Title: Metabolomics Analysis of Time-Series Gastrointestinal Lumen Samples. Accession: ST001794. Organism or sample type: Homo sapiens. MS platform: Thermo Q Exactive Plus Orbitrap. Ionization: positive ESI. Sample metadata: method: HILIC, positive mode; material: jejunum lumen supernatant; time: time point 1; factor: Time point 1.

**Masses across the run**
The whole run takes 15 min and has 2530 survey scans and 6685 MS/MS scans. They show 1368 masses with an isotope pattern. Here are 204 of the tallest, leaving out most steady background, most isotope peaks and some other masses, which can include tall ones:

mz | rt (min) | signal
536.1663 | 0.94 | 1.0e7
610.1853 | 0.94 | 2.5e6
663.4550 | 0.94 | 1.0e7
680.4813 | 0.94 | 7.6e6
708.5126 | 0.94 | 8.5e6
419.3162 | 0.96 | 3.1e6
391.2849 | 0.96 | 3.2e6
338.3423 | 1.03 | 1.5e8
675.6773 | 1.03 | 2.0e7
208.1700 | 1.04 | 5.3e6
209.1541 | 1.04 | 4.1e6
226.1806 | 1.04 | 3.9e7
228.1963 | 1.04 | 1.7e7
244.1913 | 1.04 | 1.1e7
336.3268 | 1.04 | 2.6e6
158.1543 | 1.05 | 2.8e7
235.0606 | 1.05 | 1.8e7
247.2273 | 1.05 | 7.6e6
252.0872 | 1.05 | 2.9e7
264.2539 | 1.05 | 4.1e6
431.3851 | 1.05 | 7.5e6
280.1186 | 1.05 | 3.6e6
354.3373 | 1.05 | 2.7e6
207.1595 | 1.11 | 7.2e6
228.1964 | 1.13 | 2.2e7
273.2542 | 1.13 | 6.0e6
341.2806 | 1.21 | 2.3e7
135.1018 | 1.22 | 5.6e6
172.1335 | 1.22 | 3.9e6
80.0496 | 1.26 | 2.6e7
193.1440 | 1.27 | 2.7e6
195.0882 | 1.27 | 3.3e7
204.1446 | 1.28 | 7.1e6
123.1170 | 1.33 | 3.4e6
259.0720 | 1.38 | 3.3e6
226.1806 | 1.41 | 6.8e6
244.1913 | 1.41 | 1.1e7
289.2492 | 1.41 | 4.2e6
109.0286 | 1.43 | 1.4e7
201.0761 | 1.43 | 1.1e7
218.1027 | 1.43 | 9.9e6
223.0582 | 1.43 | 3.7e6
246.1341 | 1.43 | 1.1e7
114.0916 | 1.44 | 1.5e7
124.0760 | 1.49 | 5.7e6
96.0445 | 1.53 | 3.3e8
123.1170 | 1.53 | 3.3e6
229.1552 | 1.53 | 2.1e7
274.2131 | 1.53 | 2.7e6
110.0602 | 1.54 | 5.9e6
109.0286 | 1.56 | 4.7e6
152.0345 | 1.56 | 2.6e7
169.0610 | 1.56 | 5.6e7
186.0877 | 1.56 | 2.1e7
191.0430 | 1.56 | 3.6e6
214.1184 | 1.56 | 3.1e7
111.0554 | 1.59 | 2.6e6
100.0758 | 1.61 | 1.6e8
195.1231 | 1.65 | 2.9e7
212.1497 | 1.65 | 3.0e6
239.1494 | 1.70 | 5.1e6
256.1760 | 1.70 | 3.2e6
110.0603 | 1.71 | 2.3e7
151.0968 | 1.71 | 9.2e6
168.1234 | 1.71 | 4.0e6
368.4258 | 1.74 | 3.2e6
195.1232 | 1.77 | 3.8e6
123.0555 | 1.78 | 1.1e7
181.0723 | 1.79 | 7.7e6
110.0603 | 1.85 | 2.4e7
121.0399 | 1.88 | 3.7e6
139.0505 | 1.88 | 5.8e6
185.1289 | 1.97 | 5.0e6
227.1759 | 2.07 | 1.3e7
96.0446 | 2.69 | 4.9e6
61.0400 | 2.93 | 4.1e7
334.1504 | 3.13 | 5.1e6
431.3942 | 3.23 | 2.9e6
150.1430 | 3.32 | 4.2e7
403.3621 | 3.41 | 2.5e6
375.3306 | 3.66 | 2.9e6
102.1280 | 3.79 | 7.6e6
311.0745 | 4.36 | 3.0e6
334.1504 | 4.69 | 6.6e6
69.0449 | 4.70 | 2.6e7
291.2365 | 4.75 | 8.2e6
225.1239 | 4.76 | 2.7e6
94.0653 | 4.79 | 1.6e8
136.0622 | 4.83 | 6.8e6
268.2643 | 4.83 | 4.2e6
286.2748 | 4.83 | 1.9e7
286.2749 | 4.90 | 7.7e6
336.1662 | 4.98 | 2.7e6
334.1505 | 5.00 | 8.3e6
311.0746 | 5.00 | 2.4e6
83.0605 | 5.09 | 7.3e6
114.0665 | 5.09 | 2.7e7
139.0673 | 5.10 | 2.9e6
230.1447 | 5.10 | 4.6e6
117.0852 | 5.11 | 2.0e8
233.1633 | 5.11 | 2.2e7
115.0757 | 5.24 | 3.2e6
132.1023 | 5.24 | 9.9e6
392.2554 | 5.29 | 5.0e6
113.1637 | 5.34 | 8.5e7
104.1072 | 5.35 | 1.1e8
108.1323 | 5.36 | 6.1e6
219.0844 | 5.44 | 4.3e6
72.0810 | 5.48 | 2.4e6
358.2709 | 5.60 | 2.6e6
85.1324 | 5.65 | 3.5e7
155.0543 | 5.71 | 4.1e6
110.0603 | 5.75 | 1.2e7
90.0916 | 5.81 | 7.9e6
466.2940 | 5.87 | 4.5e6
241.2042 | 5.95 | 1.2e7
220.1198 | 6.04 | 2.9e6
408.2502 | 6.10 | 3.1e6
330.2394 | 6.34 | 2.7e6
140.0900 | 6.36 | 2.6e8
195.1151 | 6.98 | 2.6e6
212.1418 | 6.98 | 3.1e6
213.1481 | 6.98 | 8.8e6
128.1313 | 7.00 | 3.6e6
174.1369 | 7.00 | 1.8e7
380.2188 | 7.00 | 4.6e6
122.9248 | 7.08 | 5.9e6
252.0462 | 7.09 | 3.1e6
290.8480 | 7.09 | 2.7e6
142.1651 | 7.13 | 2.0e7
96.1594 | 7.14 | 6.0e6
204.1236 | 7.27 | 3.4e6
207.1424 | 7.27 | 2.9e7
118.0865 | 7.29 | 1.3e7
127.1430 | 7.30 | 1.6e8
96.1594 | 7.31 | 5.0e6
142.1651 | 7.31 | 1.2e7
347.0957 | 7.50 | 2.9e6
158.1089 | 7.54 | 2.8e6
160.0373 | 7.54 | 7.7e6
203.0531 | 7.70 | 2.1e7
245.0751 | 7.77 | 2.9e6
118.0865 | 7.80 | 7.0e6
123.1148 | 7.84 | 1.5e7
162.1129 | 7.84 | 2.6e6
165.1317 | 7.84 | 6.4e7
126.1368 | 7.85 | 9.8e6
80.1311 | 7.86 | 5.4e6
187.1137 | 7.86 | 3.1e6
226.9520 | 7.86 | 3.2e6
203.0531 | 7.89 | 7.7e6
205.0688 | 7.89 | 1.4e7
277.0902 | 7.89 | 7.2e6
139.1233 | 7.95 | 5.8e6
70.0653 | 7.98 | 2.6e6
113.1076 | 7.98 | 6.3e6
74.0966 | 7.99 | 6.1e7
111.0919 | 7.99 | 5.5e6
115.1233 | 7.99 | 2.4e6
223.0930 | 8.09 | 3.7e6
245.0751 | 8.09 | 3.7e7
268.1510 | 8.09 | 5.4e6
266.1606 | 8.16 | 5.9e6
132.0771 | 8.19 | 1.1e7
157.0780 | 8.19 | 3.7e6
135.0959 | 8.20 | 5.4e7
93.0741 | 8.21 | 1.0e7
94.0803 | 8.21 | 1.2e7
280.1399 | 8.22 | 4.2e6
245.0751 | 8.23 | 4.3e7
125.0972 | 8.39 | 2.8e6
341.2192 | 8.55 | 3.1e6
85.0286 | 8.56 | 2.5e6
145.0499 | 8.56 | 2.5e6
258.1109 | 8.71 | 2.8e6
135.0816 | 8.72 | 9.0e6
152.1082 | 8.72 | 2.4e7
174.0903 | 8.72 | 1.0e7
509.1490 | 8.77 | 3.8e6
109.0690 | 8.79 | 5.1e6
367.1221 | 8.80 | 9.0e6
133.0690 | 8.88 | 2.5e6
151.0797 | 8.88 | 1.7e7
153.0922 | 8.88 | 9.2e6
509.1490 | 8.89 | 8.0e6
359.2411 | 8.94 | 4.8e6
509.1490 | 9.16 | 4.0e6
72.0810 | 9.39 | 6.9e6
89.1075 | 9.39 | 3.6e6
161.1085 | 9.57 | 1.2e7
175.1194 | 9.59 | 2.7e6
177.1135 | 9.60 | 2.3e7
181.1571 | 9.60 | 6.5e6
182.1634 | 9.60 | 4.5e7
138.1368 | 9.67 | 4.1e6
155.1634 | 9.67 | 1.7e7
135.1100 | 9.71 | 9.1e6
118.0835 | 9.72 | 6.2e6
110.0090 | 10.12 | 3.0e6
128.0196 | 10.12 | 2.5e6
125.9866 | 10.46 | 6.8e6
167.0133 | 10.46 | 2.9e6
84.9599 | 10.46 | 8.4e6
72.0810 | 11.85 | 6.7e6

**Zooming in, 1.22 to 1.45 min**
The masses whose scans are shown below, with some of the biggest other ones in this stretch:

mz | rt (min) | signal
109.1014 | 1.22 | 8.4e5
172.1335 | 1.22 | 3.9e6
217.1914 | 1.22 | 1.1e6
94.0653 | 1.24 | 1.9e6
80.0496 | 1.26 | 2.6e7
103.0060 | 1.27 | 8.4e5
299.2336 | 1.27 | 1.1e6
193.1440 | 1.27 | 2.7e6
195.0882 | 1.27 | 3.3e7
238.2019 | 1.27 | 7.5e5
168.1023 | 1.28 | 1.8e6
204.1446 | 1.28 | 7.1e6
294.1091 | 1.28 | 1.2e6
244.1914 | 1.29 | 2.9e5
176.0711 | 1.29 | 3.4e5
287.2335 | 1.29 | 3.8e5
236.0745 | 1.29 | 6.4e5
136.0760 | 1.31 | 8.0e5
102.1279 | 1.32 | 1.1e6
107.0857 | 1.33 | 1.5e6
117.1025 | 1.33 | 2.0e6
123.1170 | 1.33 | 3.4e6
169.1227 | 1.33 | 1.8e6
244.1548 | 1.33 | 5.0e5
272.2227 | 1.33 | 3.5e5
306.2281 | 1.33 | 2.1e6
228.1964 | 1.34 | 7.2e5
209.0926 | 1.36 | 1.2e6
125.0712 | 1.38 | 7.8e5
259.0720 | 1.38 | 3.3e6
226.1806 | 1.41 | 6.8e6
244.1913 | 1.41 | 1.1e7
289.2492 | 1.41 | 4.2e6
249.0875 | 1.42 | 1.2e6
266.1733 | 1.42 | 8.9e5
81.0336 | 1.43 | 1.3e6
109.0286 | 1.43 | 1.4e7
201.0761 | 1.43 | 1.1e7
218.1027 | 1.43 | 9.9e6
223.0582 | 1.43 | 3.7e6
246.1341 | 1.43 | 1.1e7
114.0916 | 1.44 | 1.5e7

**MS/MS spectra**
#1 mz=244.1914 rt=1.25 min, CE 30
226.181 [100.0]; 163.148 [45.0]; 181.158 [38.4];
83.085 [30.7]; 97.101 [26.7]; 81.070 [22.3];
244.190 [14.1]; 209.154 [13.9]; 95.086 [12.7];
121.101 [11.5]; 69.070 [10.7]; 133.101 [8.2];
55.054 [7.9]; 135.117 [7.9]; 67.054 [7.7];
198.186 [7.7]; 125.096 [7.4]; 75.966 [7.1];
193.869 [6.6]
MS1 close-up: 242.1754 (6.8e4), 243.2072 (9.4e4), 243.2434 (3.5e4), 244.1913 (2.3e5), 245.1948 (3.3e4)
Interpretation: C13H26NO3+; most likely C13H25NO3 as [M+H]+. No structure assigned. Confidence 0.94.
Peak assignments:
  55.054 C4H7+
  67.054 C5H7+
  69.070 C5H9+
  81.070 C6H9+
  83.085 C6H11+
  95.086 C7H11+
  97.101 C7H13+
  121.101 C9H13+
  125.096 C8H13O+
  133.101 C10H13+
  135.117 C10H15+
  163.148 C12H19+
  181.158 C12H21O+ loss of CH5NO2
  198.186 C12H24NO+ loss of CH2O2
  209.154 C13H21O2+ loss of H2O + NH3
  226.181 C13H24NO2+ loss of H2O
  244.190 C13H26NO3+ precursor
Chance of each structure for C13H25NO3 [M+H]+:
  0.16 12-formamidododecanoic acid, O=CNCCCCCCCCCCCC(=O)O
  0.09 N-Undecanoylglycine, CCCCCCCCCCC(=O)NCC(=O)O
  0.03 13-amino-13-oxotridecanoic acid, NC(=O)CCCCCCCCCCCC(=O)O (in silico)
  0.72 none of these

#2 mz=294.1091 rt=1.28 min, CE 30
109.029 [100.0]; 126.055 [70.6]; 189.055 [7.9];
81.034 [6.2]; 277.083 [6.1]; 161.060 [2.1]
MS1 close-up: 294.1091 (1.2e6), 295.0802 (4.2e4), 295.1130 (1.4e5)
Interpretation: C13H16N3O5+; most likely C13H12N2O5 as [M+NH4]+. No structure assigned. Confidence 0.71.
Peak assignments:
  81.034 C5H5O+
  109.029 C6H5O2+
  126.055 C6H8NO2+
  189.055 C11H9O3+
  277.083 C13H13N2O5+ loss of NH3
Chance of each structure for C13H12N2O5 [M+NH4]+:
  0.12 O=Cc1ccc(CNC(=O)NCc2ccc(C=O)o2)o1 (in silico)
  0.88 none of these

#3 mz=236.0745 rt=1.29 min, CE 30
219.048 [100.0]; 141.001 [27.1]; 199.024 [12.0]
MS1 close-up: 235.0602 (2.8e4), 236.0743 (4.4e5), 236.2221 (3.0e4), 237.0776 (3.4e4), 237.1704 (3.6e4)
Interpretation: Composition C12H14NO2S+; not identified further. Confidence 0.96.
Peak assignments:
  141.001 C6H5O2S+ loss of C6H9N
  219.048 C12H11O2S+ loss of NH3

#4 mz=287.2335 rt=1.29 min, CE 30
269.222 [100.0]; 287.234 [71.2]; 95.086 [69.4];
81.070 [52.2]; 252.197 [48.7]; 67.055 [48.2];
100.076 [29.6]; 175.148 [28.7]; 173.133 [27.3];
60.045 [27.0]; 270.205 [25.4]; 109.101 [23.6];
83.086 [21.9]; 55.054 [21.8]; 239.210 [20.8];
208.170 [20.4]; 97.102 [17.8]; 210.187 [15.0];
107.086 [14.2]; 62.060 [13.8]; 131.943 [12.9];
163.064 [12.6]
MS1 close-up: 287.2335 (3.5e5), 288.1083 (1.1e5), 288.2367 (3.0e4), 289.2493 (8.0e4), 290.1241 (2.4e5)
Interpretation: Composition C15H31N2O3+; not identified further. Confidence 0.93.
Peak assignments:
  55.054 C4H7+
  60.045 C2H6NO+
  62.060 C2H8NO+
  67.055 C5H7+
  81.070 C6H9+
  83.086 C6H11+
  95.086 C7H11+
  97.102 C7H13+
  100.076 C5H10NO+
  107.086 C8H11+
  109.101 C8H13+
  173.133 C13H17+
  175.148 C13H19+
  208.170 C13H22NO+
  210.187 C13H24NO+ loss of C2H7NO2
  252.197 C15H26NO2+ loss of H2O + NH3
  269.222 C15H29N2O2+ loss of H2O
  287.234 C15H31N2O3+ precursor

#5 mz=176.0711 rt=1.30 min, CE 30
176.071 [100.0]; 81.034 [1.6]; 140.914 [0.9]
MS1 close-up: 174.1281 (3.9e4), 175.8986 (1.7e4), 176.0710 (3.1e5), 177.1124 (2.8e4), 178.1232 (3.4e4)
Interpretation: Composition C10H10NO2+; not identified further. This scan alone may not settle the call. Confidence 0.96.
Peak assignments:
  81.034 C5H5O+ loss of C5H5NO
  176.071 C10H10NO2+ precursor

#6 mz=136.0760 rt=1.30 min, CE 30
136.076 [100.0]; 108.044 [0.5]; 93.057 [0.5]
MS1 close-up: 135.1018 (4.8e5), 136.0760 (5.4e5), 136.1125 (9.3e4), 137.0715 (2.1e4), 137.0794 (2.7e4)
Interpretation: Composition C8H10NO+; not identified further. This scan alone may not settle the call. Confidence 0.94.
Peak assignments:
  93.057 C6H7N+•
  108.044 C6H6NO+ loss of C2H4
  136.076 C8H10NO+ precursor

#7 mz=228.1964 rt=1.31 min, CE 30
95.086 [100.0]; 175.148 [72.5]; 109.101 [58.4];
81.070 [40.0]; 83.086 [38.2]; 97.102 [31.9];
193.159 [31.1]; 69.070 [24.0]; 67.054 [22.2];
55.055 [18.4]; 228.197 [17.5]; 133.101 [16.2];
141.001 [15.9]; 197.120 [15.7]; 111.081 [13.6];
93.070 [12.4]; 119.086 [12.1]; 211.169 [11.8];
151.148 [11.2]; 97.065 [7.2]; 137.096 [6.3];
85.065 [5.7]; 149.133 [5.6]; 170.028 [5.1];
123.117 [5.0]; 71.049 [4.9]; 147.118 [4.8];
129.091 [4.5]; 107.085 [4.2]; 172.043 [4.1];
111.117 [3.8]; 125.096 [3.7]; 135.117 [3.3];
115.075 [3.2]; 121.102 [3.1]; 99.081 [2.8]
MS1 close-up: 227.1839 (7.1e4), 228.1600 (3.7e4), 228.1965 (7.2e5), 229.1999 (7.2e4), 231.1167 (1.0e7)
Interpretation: Composition C13H26NO2+; not identified further. Confidence 1.00. Class: Fatty Acyls.
Peak assignments:
  55.055 C4H7+
  67.054 C5H7+
  69.070 C5H9+
  71.049 C4H7O+
  81.070 C6H9+
  83.086 C6H11+
  85.065 C5H9O+
  93.070 C7H9+
  95.086 C7H11+
  97.065 C6H9O+
  97.102 C7H13+
  107.085 C8H11+
  109.101 C8H13+
  111.081 C7H11O+
  119.086 C9H11+
  123.117 C9H15+
  129.091 C7H13O2+ loss of C6H13N
  133.101 C10H13+
  147.118 C11H15+
  149.133 C11H17+
  151.148 C11H19+ loss of C2H7NO2
  175.148 C13H19+ loss of 2 H2O + NH3
  193.159 C13H21O+ loss of H2O + NH3
  211.169 C13H23O2+ loss of NH3
  228.197 C13H26NO2+ precursor

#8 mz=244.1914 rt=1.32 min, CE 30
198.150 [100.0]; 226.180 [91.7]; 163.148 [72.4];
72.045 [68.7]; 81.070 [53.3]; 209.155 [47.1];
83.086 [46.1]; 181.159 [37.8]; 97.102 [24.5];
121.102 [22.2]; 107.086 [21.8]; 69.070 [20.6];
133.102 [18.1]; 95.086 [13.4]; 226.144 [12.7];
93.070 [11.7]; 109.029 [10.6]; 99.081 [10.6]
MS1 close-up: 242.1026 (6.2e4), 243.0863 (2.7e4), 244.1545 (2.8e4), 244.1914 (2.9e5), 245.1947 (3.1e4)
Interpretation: C13H26NO3+; most likely C13H25NO3 as [M+H]+. No structure assigned. Confidence 0.88.
Peak assignments:
  69.070 C5H9+
  72.045 C3H6NO+
  81.070 C6H9+
  83.086 C6H11+
  93.070 C7H9+
  95.086 C7H11+
  97.102 C7H13+
  99.081 C6H11O+
  107.086 C8H11+
  109.029 C6H5O2+
  121.102 C9H13+
  133.102 C10H13+
  163.148 C12H19+
  181.159 C12H21O+ loss of CH5NO2
  198.150 C11H20NO2+ loss of C2H6O
  209.155 C13H21O2+ loss of H2O + NH3
  226.180 C13H24NO2+ loss of H2O
Chance of each structure for C13H25NO3 [M+H]+:
  0.15 12-formamidododecanoic acid, O=CNCCCCCCCCCCCC(=O)O
  0.09 N-Undecanoylglycine, CCCCCCCCCCC(=O)NCC(=O)O
  0.03 13-amino-13-oxotridecanoic acid, NC(=O)CCCCCCCCCCCC(=O)O (in silico)
  0.73 none of these

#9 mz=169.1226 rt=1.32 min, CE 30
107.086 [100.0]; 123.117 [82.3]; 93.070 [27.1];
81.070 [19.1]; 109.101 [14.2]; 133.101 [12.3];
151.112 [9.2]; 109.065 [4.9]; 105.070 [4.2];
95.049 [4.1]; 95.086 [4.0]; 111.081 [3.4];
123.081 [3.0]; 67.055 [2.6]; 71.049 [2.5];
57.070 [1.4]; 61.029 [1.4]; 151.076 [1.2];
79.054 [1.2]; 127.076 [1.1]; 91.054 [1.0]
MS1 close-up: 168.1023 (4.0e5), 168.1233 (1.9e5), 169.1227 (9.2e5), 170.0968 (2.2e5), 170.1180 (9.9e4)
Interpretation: Composition C10H17O2+; not identified further. Confidence 1.00.
Peak assignments:
  81.070 C6H9+ loss of C4H8O2
  93.070 C7H9+ loss of C3H8O2
  95.049 C6H7O+ loss of C4H10O
  105.070 C8H9+
  107.086 C8H11+ loss of C2H6O2
  109.065 C7H9O+ loss of C3H8O
  109.101 C8H13+ loss of C2H4O2
  123.117 C9H15+ loss of CH2O2
  133.101 C10H13+ loss of 2 H2O
  151.112 C10H15O+ loss of H2O

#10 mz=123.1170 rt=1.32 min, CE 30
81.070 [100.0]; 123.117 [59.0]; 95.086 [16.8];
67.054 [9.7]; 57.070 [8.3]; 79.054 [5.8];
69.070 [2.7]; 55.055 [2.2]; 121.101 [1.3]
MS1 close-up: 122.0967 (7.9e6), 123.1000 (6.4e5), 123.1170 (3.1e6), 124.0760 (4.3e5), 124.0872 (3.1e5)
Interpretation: Appears at about the same time as scan 9, which has this ion among its fragments, so it may be a piece formed before the scan. Going by this scan only: Composition C9H15+; not identified further. Confidence 1.00.
Peak assignments:
  57.070 C4H9+ loss of C5H6
  67.054 C5H7+ loss of C4H8
  79.054 C6H7+ loss of C3H8
  81.070 C6H9+ loss of C3H6
  95.086 C7H11+ loss of C2H4
  123.117 C9H15+ precursor

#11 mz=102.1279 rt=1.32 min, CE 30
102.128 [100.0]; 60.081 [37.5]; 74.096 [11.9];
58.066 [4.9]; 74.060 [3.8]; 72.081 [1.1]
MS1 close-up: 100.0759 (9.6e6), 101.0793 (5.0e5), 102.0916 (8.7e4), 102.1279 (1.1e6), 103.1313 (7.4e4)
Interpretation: Composition C6H16N+; not identified further. Confidence 1.00.
Peak assignments:
  58.066 C3H8N+ loss of C3H8
  60.081 C3H10N+ loss of C3H6
  74.096 C4H12N+ loss of C2H4
  102.128 C6H16N+ precursor

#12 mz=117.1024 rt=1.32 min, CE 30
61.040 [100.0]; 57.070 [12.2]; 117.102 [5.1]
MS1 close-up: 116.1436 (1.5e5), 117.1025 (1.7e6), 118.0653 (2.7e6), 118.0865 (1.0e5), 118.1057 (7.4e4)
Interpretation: C5H13N2O+; most likely C5H12N2O as [M+H]+. No structure assigned. Confidence 0.92.
Peak assignments:
  57.070 C4H9+ loss of CH4N2O
  117.102 C5H13N2O+ precursor
Chance of each structure for C5H12N2O [M+H]+:
  0.14 (1,1-Dimethylethyl)urea, CC(C)(C)NC(N)=O
  0.05 N-Butylurea, CCCCNC(N)=O
  0.04 butan-2-yl carbamimidate, CCC(C)OC(=N)N
  0.03 tert-butyl methanehydrazonate, CC(C)(C)OC=NN
  0.74 none of these

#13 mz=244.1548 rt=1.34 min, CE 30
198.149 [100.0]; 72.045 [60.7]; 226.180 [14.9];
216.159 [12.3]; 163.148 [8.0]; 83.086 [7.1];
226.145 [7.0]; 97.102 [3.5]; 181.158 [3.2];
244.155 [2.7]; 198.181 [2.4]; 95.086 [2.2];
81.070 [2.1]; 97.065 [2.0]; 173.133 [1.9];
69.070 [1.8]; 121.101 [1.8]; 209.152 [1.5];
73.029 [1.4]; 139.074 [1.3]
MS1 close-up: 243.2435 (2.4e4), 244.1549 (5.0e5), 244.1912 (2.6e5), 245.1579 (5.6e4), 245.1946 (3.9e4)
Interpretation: Composition C12H22NO4+; not identified further. Confidence 0.99.
Peak assignments:
  72.045 C3H6NO+
  83.086 C6H11+
  198.149 C11H20NO2+ loss of CH2O2
  244.155 C12H22NO4+ precursor

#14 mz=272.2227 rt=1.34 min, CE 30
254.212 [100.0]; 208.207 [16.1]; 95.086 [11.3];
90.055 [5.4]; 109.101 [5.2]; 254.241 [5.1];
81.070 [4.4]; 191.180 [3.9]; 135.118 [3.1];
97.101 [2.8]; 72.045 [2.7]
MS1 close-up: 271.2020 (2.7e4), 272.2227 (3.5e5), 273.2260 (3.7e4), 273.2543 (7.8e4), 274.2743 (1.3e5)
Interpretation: C15H30NO3+; most likely C15H29NO3 as [M+H]+. No structure assigned. Confidence 0.93.
Peak assignments:
  81.070 C6H9+
  90.055 C3H8NO2+
  95.086 C7H11+
  109.101 C8H13+
  208.207 C14H26N+ loss of CH2O2 + H2O
  254.212 C15H28NO2+ loss of H2O
Chance of each structure for C15H29NO3 [M+H]+:
  0.16 15-amino-15-oxopentadecanoic acid, NC(=O)CCCCCCCCCCCCCC(=O)O (in silico)
  0.84 none of these

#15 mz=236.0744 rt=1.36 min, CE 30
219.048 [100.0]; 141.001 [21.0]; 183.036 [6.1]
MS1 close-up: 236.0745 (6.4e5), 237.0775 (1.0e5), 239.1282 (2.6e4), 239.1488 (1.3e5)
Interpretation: Composition C12H14NO2S+; not identified further. Confidence 0.95.
Peak assignments:
  141.001 C6H5O2S+ loss of C6H9N
  219.048 C12H11O2S+ loss of NH3

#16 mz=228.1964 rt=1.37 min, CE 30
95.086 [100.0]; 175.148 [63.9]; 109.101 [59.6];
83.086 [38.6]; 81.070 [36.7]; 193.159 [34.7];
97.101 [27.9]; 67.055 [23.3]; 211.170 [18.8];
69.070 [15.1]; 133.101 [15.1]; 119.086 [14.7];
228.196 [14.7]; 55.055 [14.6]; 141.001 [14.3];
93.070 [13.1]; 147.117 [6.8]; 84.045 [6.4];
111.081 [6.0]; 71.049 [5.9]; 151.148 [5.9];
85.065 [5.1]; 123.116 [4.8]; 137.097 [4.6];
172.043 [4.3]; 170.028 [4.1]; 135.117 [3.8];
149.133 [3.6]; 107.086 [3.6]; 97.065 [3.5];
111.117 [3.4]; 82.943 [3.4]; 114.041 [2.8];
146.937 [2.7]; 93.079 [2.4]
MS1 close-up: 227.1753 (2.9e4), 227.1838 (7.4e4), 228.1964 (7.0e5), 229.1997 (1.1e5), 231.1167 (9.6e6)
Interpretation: Composition C13H26NO2+; not identified further. Confidence 1.00.
Peak assignments:
  55.055 C4H7+
  67.055 C5H7+
  69.070 C5H9+
  71.049 C4H7O+
  81.070 C6H9+
  83.086 C6H11+
  84.045 C4H6NO+
  85.065 C5H9O+
  93.070 C7H9+
  95.086 C7H11+
  97.101 C7H13+
  109.101 C8H13+
  111.081 C7H11O+
  119.086 C9H11+
  123.116 C9H15+
  133.101 C10H13+
  147.117 C11H15+
  151.148 C11H19+ loss of C2H7NO2
  175.148 C13H19+ loss of 2 H2O + NH3
  193.159 C13H21O+ loss of H2O + NH3
  211.170 C13H23O2+ loss of NH3
  228.196 C13H26NO2+ precursor

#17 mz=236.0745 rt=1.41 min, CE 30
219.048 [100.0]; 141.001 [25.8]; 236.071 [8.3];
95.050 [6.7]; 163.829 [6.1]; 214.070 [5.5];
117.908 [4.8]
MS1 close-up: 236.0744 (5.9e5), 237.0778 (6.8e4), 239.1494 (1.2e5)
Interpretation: Best structure, with high confidence: Diphenylsulfone, O=S(=O)(c1ccccc1)c1ccccc1 (C12H10O2S, [M+NH4]+). Confidence 0.95. Class: Benzene and substituted derivatives.
Peak assignments:
  95.050 C6H7O+
  141.001 C6H5O2S+ (*S(=O)(=O)c1ccccc1)
  219.048 C12H11O2S+ loss of NH3
Chance of each structure for C12H10O2S [M+NH4]+:
  0.95 Diphenylsulfone, O=S(=O)(c1ccccc1)c1ccccc1
  0.05 none of these

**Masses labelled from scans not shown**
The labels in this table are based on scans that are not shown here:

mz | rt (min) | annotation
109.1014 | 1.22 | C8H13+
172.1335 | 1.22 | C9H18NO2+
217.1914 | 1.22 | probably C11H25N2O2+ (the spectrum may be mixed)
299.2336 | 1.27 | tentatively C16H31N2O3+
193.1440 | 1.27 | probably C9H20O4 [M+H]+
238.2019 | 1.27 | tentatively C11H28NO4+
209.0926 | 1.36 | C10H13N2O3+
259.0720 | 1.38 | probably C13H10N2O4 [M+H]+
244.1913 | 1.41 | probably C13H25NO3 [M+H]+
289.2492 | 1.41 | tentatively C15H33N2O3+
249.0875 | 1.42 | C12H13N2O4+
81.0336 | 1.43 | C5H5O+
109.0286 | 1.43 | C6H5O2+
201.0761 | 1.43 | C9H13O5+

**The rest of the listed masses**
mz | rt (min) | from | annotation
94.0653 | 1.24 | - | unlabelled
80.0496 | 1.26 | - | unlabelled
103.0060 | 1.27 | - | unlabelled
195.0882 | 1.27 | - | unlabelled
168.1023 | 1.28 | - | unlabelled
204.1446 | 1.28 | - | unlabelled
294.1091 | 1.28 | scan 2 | probably C13H12N2O5 [M+NH4]+
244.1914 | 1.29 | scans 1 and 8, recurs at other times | probably C13H25NO3 [M+H]+ (perhaps background, or a peak's tail)
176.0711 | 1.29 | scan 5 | probably C10H10NO2+
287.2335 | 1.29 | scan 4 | C15H31N2O3+
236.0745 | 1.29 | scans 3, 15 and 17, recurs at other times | Diphenylsulfone, C12H10O2S [M+NH4]+, usually a lab contaminant (perhaps background, or a peak's tail)
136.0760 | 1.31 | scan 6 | probably C8H10NO+
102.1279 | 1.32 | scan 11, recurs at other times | C6H16N+ (perhaps background, or a peak's tail)
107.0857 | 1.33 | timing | probably an in-source fragment of the molecule that gives 169.1227 (C10H17O2+)
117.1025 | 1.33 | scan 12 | probably C5H12N2O [M+H]+
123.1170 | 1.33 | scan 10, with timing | C9H15+, probably an in-source fragment of the molecule that gives 169.1227 (C10H17O2+)
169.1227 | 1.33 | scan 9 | C10H17O2+
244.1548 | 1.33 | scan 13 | C12H22NO4+
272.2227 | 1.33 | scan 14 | probably C15H29NO3 [M+H]+
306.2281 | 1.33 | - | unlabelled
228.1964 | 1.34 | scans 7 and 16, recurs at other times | C13H26NO2+ (perhaps background, or a peak's tail)
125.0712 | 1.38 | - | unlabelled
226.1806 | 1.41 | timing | probably [M+H-H2O]+ of the molecule that gives 244.1913 (C13H25NO3)
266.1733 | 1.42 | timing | probably [M+Na]+ of the molecule that gives 244.1913 (C13H25NO3)
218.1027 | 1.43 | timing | probably [M+NH4]+ of the molecule that gives 201.0761 (C9H12O5)
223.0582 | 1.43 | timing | probably [M+Na]+ of the molecule that gives 201.0761 (C9H12O5)
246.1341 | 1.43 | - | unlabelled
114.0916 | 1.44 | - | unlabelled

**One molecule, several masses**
- At 1.41 min, 3 masses probably come from one molecule, C13H25NO3: 244.1913 [M+H]+, 266.1733 [M+Na]+ and 226.1806 [M+H-H2O]+.
- At 1.43 min, 3 masses probably come from one molecule, C9H12O5: 201.0761 [M+H]+, 223.0582 [M+Na]+ and 218.1027 [M+NH4]+.